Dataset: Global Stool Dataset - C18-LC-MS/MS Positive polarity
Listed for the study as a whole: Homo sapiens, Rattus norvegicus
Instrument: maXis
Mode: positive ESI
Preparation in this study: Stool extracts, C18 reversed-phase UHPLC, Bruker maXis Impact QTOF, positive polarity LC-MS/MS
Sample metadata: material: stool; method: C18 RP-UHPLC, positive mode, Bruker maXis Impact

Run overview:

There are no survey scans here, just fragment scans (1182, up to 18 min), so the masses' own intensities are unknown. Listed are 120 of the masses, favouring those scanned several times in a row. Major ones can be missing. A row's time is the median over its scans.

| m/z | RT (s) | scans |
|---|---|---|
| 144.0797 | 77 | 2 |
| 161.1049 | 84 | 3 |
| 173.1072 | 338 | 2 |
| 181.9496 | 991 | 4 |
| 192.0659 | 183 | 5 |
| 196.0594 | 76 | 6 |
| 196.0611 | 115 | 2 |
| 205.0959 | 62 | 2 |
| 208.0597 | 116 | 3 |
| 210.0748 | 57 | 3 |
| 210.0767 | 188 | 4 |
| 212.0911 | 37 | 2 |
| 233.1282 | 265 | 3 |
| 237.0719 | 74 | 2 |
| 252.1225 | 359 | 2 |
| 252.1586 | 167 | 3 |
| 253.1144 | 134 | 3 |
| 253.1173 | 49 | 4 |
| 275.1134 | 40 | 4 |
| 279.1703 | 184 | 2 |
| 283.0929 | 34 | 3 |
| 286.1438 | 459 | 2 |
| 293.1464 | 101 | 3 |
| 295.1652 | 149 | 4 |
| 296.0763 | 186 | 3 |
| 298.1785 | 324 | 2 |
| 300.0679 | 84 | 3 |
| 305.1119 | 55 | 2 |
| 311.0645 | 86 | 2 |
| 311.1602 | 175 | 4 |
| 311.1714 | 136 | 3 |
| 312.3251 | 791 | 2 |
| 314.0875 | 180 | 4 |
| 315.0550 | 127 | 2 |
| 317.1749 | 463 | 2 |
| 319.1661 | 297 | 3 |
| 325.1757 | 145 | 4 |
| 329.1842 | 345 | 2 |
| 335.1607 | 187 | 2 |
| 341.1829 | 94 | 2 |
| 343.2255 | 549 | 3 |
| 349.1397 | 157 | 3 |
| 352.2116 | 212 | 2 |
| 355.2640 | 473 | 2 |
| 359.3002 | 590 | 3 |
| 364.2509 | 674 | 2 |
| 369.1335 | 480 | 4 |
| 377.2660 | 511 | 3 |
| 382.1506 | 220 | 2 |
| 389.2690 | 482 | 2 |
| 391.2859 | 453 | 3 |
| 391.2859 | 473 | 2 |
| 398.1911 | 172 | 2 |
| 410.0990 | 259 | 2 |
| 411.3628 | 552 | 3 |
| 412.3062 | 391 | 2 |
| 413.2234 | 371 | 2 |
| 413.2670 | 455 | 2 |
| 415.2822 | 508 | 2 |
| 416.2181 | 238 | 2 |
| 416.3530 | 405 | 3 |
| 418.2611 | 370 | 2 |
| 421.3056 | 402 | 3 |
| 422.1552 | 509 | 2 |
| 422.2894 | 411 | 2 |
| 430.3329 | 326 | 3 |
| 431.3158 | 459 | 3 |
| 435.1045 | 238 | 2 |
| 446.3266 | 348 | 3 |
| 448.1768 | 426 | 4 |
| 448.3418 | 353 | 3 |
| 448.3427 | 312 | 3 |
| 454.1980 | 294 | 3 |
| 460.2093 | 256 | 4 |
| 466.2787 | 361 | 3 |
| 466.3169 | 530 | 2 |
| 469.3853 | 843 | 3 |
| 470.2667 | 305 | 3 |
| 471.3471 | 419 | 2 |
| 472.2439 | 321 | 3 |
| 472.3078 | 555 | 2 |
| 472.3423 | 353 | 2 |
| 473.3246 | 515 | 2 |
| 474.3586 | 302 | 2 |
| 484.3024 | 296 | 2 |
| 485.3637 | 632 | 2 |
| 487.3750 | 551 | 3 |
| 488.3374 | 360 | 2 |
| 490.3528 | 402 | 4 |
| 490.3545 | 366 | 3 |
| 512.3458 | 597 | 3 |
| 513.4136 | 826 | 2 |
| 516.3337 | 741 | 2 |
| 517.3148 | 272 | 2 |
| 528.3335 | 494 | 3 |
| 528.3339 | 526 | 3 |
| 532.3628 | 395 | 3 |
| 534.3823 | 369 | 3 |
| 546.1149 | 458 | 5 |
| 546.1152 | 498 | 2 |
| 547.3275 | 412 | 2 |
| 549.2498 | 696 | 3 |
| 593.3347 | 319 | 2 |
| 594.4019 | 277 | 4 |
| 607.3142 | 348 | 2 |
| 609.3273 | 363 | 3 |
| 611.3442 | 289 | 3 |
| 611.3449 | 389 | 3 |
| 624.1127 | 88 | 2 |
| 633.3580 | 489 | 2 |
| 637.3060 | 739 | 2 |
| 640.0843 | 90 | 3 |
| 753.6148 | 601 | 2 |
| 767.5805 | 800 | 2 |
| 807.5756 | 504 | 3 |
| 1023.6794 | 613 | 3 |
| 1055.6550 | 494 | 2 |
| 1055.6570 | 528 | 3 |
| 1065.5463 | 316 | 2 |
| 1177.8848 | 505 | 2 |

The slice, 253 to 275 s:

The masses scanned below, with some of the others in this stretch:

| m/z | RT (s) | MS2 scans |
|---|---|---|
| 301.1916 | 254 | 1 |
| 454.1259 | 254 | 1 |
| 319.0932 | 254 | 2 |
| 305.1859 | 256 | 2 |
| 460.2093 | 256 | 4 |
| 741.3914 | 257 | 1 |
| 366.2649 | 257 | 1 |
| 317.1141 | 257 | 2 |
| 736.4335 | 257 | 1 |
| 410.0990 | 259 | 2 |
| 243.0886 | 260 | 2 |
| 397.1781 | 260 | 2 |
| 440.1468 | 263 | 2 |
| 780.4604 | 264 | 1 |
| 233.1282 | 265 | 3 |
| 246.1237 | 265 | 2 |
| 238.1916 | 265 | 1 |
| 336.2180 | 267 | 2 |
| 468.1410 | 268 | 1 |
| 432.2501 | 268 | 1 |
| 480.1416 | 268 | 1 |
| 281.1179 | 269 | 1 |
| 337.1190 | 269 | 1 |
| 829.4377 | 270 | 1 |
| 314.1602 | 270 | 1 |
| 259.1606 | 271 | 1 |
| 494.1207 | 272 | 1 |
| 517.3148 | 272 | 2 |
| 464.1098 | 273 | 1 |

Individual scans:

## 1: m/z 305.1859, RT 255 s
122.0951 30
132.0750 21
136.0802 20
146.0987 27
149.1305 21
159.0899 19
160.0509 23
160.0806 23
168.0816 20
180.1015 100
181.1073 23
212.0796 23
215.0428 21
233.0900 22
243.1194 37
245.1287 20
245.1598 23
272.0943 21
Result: Tentative composition C17H25N2O3+. This scan alone may not settle the call. Some main peaks are unassigned, so the spectrum may be mixed.

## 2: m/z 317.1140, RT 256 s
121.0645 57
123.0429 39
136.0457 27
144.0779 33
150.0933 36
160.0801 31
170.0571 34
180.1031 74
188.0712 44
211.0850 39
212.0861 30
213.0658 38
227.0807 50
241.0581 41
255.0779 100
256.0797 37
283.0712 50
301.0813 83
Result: Tentative composition C16H17N2O5+. This scan alone may not settle the call. Confidence 0.76.
Candidates, with the chance of each: COc1cc(-c2ncc(C=CC(=O)O)cn2)cc(OC)c1OC as [M+H]+: 10%; C[N+](C)(C)c1ccc2c(c1)Oc1c(O)c(O)cc(C(=O)O)c1N2 as [M]+: 3%; other: 87%
Annotated peaks: 121.0645 = C8H9O+; 123.0429 = C7H7O2+; 188.0712 = C11H10NO2+; 211.0850 = C13H11N2O+; 213.0658 = C12H9N2O2+; 227.0807 = C13H11N2O2+ (loss of C3H6O3); 255.0779 = C14H11N2O3+ (loss of C2H6O2); 283.0712 = C15H11N2O4+; 301.0813 = C15H13N2O5+ (loss of CH4)

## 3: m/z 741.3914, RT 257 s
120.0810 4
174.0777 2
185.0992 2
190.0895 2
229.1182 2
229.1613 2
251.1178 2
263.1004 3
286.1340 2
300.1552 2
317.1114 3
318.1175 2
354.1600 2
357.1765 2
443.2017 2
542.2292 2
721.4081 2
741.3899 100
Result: Tentatively CCC(C)C(NC(=O)C1CCCN1C(=O)CNC(=O)C1CCCN1C(=O)C(N)Cc1ccccc1)C(=O)N1CCCC1C(=O)NC(CC(N)=O)C(=O)O or a related isomer (C36H52N8O9, [M+H]+). Confidence 0.62. Likely class: Polypeptides. This scan alone may not settle the call.
Annotated peaks: 120.0810 = C8H10N+; 174.0777 = C8H8N5+; 251.1178 = C16H15N2O+; 741.3899 = precursor

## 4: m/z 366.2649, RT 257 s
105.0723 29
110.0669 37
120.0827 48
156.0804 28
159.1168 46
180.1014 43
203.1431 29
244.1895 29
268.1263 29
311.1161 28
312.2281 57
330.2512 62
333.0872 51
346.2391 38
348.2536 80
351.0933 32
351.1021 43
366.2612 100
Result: Composition C21H36NO4+; not identified further. This scan alone may not settle the call. Some main peaks are unassigned, so the spectrum may be mixed.

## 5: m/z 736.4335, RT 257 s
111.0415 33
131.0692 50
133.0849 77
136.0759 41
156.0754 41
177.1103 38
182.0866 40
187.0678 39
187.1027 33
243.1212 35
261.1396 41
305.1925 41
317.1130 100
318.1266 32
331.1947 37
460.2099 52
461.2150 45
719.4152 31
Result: Tentative composition C32H66NO17+. This scan alone may not settle the call. Confidence 0.90.
Annotated peaks: 131.0692 = C6H11O3+; 133.0849 = C6H13O3+; 177.1103 = C8H17O4+; 243.1212 = C12H19O5+; 318.1266 = C24H16N+

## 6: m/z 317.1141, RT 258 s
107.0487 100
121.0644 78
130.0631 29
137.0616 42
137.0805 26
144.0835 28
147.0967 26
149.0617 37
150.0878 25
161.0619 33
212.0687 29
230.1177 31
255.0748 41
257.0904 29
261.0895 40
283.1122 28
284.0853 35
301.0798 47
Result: Tentative composition C16H17N2O5+. This scan alone may not settle the call.

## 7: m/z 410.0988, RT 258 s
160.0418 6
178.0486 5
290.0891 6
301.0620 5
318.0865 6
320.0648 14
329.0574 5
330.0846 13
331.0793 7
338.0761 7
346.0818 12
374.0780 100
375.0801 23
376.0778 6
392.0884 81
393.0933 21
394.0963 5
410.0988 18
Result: C20H16N3O7+; most likely C20H15N3O7 as [M+H]+. No structure assigned. Confidence 0.96.
Annotated peaks: 178.0486 = C9H8NO3+; 318.0865 = C18H12N3O3+ (loss of C2H4O4); 320.0648 = C17H10N3O4+ (loss of C3H6O3); 330.0846 = C19H12N3O3+ (loss of CH4O4); 338.0761 = C17H12N3O5+ (loss of C3H4O2); 346.0818 = C19H12N3O4+ (loss of CH2O2 + H2O); 374.0780 = C20H12N3O5+ (loss of 2 H2O); 392.0884 = C20H14N3O6+ (loss of H2O); 410.0988 = precursor

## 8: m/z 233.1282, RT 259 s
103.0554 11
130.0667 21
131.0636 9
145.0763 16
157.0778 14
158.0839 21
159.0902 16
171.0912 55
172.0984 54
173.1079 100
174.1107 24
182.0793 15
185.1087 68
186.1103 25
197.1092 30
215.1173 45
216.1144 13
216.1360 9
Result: C13H17N2O2+; most likely C13H16N2O2 as [M+H]+. No structure assigned. Confidence 0.71.
Annotated peaks: 145.0763 = C9H9N2+ (loss of C4H8O2); 159.0902 = C10H11N2+ (loss of C3H6O2); 171.0912 = C11H11N2+ (loss of C2H6O2); 173.1079 = C11H13N2+ (loss of C2H4O2); 215.1173 = C13H15N2O+ (loss of H2O)

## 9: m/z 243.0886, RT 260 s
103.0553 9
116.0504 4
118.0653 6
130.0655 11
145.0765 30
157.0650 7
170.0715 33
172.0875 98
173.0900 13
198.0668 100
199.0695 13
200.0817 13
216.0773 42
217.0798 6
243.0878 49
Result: C12H10N4O2, seen as [M+H]+. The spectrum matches lumichrome, c1c(C)c(C)cc2nc3[nH]c(=O)[nH]c(=O)c3nc12 (MSI level 2).
Annotated peaks: 103.0553 = C8H7+; 118.0653 = C8H8N+; 130.0655 = C9H8N+; 145.0765 = C9H9N2+ (loss of C3H2N2O2); 170.0715 = C10H8N3+ (loss of C2H3NO2); 172.0875 = C10H10N3+ (loss of C2HNO2); 198.0668 = C11H8N3O+ (loss of CH3NO); 200.0817 = C11H10N3O+ (loss of HNCO); 216.0773 = C11H10N3O2+ (loss of HCN); 243.0878 = precursor

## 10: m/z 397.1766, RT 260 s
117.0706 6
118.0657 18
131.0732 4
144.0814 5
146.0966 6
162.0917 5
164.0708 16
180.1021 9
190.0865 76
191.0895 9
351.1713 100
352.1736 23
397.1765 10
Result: Formula C22H24N2O5, ion [M+H]+. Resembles Benazeprilat (O=C(O)CN1C(=O)C(NC(CCc2ccccc2)C(=O)O)CCc2ccccc21) but not peak for peak; possibly an isomer.
Annotated peaks: 117.0706 = C9H9+; 118.0657 = C8H8N+; 144.0814 = C10H10N+; 146.0966 = C10H12N+; 162.0917 = C10H12NO+; 164.0708 = C9H10NO2+; 190.0865 = C11H12NO2+; 351.1713 = C21H23N2O3+ (loss of CH2O2); 397.1765 = precursor

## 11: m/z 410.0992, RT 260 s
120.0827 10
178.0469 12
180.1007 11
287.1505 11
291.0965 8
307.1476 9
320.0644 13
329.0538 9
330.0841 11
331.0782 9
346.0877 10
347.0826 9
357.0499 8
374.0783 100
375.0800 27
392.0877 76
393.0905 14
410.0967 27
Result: C20H16N3O7+; most likely C20H15N3O7 as [M+H]+. No structure assigned. Confidence 0.90.
Annotated peaks: 320.0644 = C17H10N3O4+ (loss of C3H6O3); 374.0783 = C20H12N3O5+ (loss of 2 H2O); 392.0877 = C20H14N3O6+ (loss of H2O); 410.0967 = precursor

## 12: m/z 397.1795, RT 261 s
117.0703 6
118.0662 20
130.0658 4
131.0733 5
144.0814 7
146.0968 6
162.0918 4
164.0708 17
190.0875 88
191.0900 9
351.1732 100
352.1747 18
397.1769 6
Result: Precursor loses CH2O2 to 351.1732. Fragments with one fitting formula: 146.0968 C10H12N+, 144.0814 C10H10N+, 118.0662 C8H8N+, 117.0703 C9H9+.

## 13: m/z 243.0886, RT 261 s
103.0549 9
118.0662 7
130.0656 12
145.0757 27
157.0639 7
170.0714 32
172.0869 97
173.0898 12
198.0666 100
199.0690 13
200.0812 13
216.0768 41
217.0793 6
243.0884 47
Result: Neutral formula C12H10N4O2 ([M+H]+); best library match lumichrome, SMILES Cc1cc2nc3[nH]c(=O)[nH]c(=O)c3nc2cc1C. (Organoheterocyclic compounds > Pteridines and derivatives).
Annotated peaks: 103.0549 = C8H7+; 130.0656 = C9H8N+; 145.0757 = C9H9N2+ (loss of C3H2N2O2); 170.0714 = C10H8N3+ (loss of C2H3NO2); 172.0869 = C10H10N3+ (loss of C2HNO2); 198.0666 = C11H8N3O+ (loss of CH3NO); 200.0812 = C11H10N3O+ (loss of HNCO); 216.0768 = C11H10N3O2+ (loss of HCN); 243.0884 = precursor

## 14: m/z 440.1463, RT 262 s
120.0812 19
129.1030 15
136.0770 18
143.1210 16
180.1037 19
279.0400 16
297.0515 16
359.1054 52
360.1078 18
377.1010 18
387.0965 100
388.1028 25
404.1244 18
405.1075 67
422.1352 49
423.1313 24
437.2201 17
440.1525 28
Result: Precursor loses H2O to 422.1352, H2O + NH3 to 405.1075, 2 H2O to 404.1244. Fragments with one fitting formula: 129.1030 C6H13N2O+, 120.0812 C8H10N+.

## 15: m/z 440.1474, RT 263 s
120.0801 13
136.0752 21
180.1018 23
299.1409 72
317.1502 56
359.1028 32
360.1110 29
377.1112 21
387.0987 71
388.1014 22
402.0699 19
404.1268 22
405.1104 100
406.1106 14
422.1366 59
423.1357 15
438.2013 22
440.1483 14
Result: Tentative formulas, best first: C20H27NO8P+, score 0.62; C21H27ClNO7+, score 0.21. If right, neutral C20H26NO8P, [M+H]+. Assuming C20H27NO8P+: peaks explained: 422.1366 C20H25NO7P+, 405.1104 C20H22O7P+, 404.1268 C20H23NO6P+, 387.0987 C20H20O6P+, 377.1112 C19H22O6P+, 359.1028 C19H20O5P+, 299.1409 C15H24O4P+, 180.1018 C10H14NO2+, 136.0752 C8H10NO+, 120.0801 C8H10N+. Precursor loses H2O to 422.1366, H2O + NH3 to 405.1104, 2 H2O to 404.1268.

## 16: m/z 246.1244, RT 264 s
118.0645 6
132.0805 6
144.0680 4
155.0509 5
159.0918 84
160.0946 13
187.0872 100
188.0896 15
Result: C13H16N3O2+; most likely C13H15N3O2 as [M+H]+. No structure assigned. Confidence 0.95.
Candidates for C13H15N3O2 [M+H]+, with the chance of each: N-(1,5-dimethyl-2-oxo-3H-1,4-benzodiazepin-3-yl)acetamide, CC(=O)NC1N=C(C)c2ccccc2N(C)C1=O: 4%; CC(=O)NC1CC2C(=O)Nc3ccccc3N2C1: 4%; 4-Acetamidoantipyrine, CC(=O)Nc1c(C)n(C)n(-c2ccccc2)c1=O: 3%; other: 89%
Annotated peaks: 118.0645 = C8H8N+; 132.0805 = C9H10N+; 159.0918 = C10H11N2+ (loss of C3H5NO2); 187.0872 = C11H11N2O+ (loss of C2H5NO)

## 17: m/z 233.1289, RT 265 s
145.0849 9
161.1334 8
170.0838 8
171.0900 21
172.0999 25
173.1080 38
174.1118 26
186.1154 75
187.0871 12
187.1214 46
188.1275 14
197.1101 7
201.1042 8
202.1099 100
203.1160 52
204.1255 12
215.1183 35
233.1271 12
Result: C13H17N2O2+; most likely C13H16N2O2 as [M+H]+. No structure assigned. Confidence 0.88.
Candidates for C13H16N2O2 [M+H]+, with the chance of each: Cc1cc2nc(C)c(C(O)CO)nc2cc1C (in silico): 13%; other: 87%
Annotated peaks: 161.1334 = C12H17+ (loss of CN2O2); 171.0900 = C11H11N2+ (loss of C2H6O2); 173.1080 = C11H13N2+ (loss of C2H4O2); 187.0871 = C11H11N2O+ (loss of C2H6O); 187.1214 = C12H15N2+ (loss of CH2O2); 203.1160 = C12H15N2O+ (loss of CH2O); 215.1183 = C13H15N2O+ (loss of H2O); 233.1271 = precursor

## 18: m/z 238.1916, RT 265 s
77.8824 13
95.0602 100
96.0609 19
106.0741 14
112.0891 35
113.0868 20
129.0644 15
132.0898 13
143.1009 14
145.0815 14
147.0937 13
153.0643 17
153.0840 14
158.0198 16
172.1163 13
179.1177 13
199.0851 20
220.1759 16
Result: Tentative composition C13H24N3O+. Some main peaks are unassigned, so the spectrum may be mixed.

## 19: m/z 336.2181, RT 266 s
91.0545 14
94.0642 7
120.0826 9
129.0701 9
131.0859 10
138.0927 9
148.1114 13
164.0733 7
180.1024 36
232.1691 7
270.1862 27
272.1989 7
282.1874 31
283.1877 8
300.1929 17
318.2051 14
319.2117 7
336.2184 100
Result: Tentative composition C19H30NO4+. Confidence 0.83.
Annotated peaks: 91.0545 = C7H7+; 94.0642 = C6H8N+; 129.0701 = C10H9+; 131.0859 = C10H11+; 148.1114 = C10H14N+; 180.1024 = C10H14NO2+; 232.1691 = C15H22NO+; 270.1862 = C18H24NO+; 272.1989 = C18H26NO+ (loss of CH2O2 + H2O); 283.1877 = C16H27O4+ (loss of C3H3N); 300.1929 = C19H26NO2+ (loss of 2 H2O); 318.2051 = C19H28NO3+ (loss of H2O); 336.2184 = precursor

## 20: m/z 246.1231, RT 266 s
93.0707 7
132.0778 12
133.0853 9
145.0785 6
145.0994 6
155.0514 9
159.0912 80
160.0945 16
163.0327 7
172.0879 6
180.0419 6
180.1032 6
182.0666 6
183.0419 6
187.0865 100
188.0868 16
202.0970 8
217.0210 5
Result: Tentative composition C13H16N3O2+. Confidence 0.59.
Annotated peaks: 93.0707 = C7H9+; 132.0778 = C4H10N3O2+; 159.0912 = C10H11N2+ (loss of C3H5NO2); 187.0865 = C11H11N2O+ (loss of C2H5NO); 202.0970 = C11H12N3O+ (loss of C2H4O)

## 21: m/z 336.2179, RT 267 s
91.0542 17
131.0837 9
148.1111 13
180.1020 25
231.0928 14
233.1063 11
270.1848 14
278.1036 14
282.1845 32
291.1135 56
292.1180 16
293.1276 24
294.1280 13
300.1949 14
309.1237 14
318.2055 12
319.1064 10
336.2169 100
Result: Tentative composition C19H30NO4+.

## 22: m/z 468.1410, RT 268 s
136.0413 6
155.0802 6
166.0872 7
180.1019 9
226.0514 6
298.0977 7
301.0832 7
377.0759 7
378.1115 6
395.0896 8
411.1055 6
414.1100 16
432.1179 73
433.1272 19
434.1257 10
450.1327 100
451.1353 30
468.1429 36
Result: Tentative formulas, best first: C26H21F3NO4+, score 0.25; C24H26N3O3S2+, score 0.25. Precursor loses 2 H2O to 432.1179, 3 H2O to 414.1100. Fragments with one fitting formula: 166.0872 C9H12NO2+.

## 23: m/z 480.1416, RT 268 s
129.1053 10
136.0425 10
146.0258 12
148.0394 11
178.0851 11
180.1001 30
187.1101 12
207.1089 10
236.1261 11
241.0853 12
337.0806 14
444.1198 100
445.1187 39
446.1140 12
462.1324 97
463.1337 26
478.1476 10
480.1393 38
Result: Precursor loses H2O to 462.1324, 2 H2O to 444.1198.

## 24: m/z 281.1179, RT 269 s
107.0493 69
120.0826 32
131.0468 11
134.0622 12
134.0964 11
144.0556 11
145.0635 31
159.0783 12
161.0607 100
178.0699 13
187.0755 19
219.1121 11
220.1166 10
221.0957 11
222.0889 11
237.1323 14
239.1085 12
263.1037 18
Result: Precursor loses C2H2O to 239.1085, C2H4O2 to 221.0957. Fragments with one fitting formula: 134.0964 C9H12N+.

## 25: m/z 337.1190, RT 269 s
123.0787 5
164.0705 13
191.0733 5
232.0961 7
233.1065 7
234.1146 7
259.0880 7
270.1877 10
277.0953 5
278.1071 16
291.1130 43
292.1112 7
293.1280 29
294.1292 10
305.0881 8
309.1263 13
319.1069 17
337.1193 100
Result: C19H17N2O4+; most likely C19H16N2O4 as [M+H]+. No structure assigned. Confidence 0.90.
Annotated peaks: 164.0705 = C9H10NO2+; 232.0961 = C13H14NO3+; 233.1065 = C16H13N2+; 259.0880 = C17H11N2O+ (loss of C2H6O3); 277.0953 = C17H13N2O2+ (loss of C2H4O2); 291.1130 = C18H15N2O2+ (loss of CH2O2); 293.1280 = C18H17N2O2+ (loss of CO2); 319.1069 = C19H15N2O3+ (loss of H2O); 337.1193 = precursor

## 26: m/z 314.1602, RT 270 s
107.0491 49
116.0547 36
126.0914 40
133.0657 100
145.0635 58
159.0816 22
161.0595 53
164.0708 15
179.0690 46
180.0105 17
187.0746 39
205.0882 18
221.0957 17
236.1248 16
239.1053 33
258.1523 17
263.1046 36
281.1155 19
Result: Tentative composition C15H24NO6+. This scan alone may not settle the call. Confidence 0.84.
Annotated peaks: 107.0491 = C7H7O+; 126.0914 = C7H12NO+; 133.0657 = C9H9O+; 145.0635 = C10H9O+; 161.0595 = C10H9O2+; 164.0708 = C9H10NO2+; 179.0690 = C10H11O3+; 187.0746 = C12H11O2+

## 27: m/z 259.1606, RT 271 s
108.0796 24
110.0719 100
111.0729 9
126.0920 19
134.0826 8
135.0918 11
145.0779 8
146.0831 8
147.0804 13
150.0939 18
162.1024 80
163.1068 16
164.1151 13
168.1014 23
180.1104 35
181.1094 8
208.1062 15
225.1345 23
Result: Fragments with one fitting formula: 126.0920 C7H12NO+.

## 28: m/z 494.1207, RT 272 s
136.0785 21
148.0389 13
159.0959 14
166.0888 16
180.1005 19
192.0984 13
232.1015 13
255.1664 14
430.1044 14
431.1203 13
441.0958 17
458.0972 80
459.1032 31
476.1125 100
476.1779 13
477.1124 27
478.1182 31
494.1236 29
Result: Precursor loses 2 H2O to 458.0972, CH2O2 + H2O to 430.1044.

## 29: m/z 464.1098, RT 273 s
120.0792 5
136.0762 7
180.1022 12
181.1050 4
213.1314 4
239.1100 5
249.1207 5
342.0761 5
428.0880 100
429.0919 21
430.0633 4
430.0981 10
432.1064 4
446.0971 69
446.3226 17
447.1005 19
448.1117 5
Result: Precursor loses H2O to 446.0971, 2 H2O to 428.0880. Fragments with one fitting formula: 136.0762 C8H10NO+.

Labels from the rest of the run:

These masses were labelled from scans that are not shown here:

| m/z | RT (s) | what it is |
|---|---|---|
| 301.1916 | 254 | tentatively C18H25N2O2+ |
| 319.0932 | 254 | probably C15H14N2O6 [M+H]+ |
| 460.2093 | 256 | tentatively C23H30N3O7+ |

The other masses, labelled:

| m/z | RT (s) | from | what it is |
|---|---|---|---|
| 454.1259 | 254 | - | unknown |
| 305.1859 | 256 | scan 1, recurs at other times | tentatively C17H25N2O3+ (the spectrum may be mixed) (perhaps background, or a peak's tail) |
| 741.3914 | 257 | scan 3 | tentatively CCC(C)C(NC(=O)C1CCCN1C(=O)CNC(=O)C1CCCN1C(=O)C(N)Cc1ccccc1)C(=O)N1CCCC1C(=O)NC(CC(N)=O)C(=O)O or an isomer, C36H52N8O9 [M+H]+ |
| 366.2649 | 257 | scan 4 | probably C21H36NO4+ (the spectrum may be mixed) |
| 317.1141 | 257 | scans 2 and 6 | tentatively C16H17N2O5+ |
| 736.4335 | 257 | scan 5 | tentatively C32H66NO17+ |
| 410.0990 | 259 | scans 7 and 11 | probably C20H15N3O7 [M+H]+ |
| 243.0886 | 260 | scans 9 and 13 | putatively lumichrome, C12H10N4O2 [M+H]+ |
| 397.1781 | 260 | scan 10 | tentatively Benazeprilat or an isomer, C22H24N2O5 [M+H]+ |
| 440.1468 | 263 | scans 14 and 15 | unknown |
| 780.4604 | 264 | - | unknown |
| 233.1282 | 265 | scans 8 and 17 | probably C13H16N2O2 [M+H]+ |
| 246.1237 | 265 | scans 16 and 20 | probably C13H15N3O2 [M+H]+ |
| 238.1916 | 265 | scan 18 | tentatively C13H24N3O+ (the spectrum may be mixed) |
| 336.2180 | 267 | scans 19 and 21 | tentatively C19H30NO4+ |
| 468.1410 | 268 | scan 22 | unknown |
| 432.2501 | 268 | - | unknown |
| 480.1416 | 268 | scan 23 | unknown |
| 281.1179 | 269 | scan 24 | unknown |
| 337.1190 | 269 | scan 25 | probably C19H16N2O4 [M+H]+ |
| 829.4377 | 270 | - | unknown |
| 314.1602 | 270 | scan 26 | tentatively C15H24NO6+ |
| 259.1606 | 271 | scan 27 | unknown |
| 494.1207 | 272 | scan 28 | unknown |
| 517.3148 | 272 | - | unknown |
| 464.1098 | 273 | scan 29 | unknown |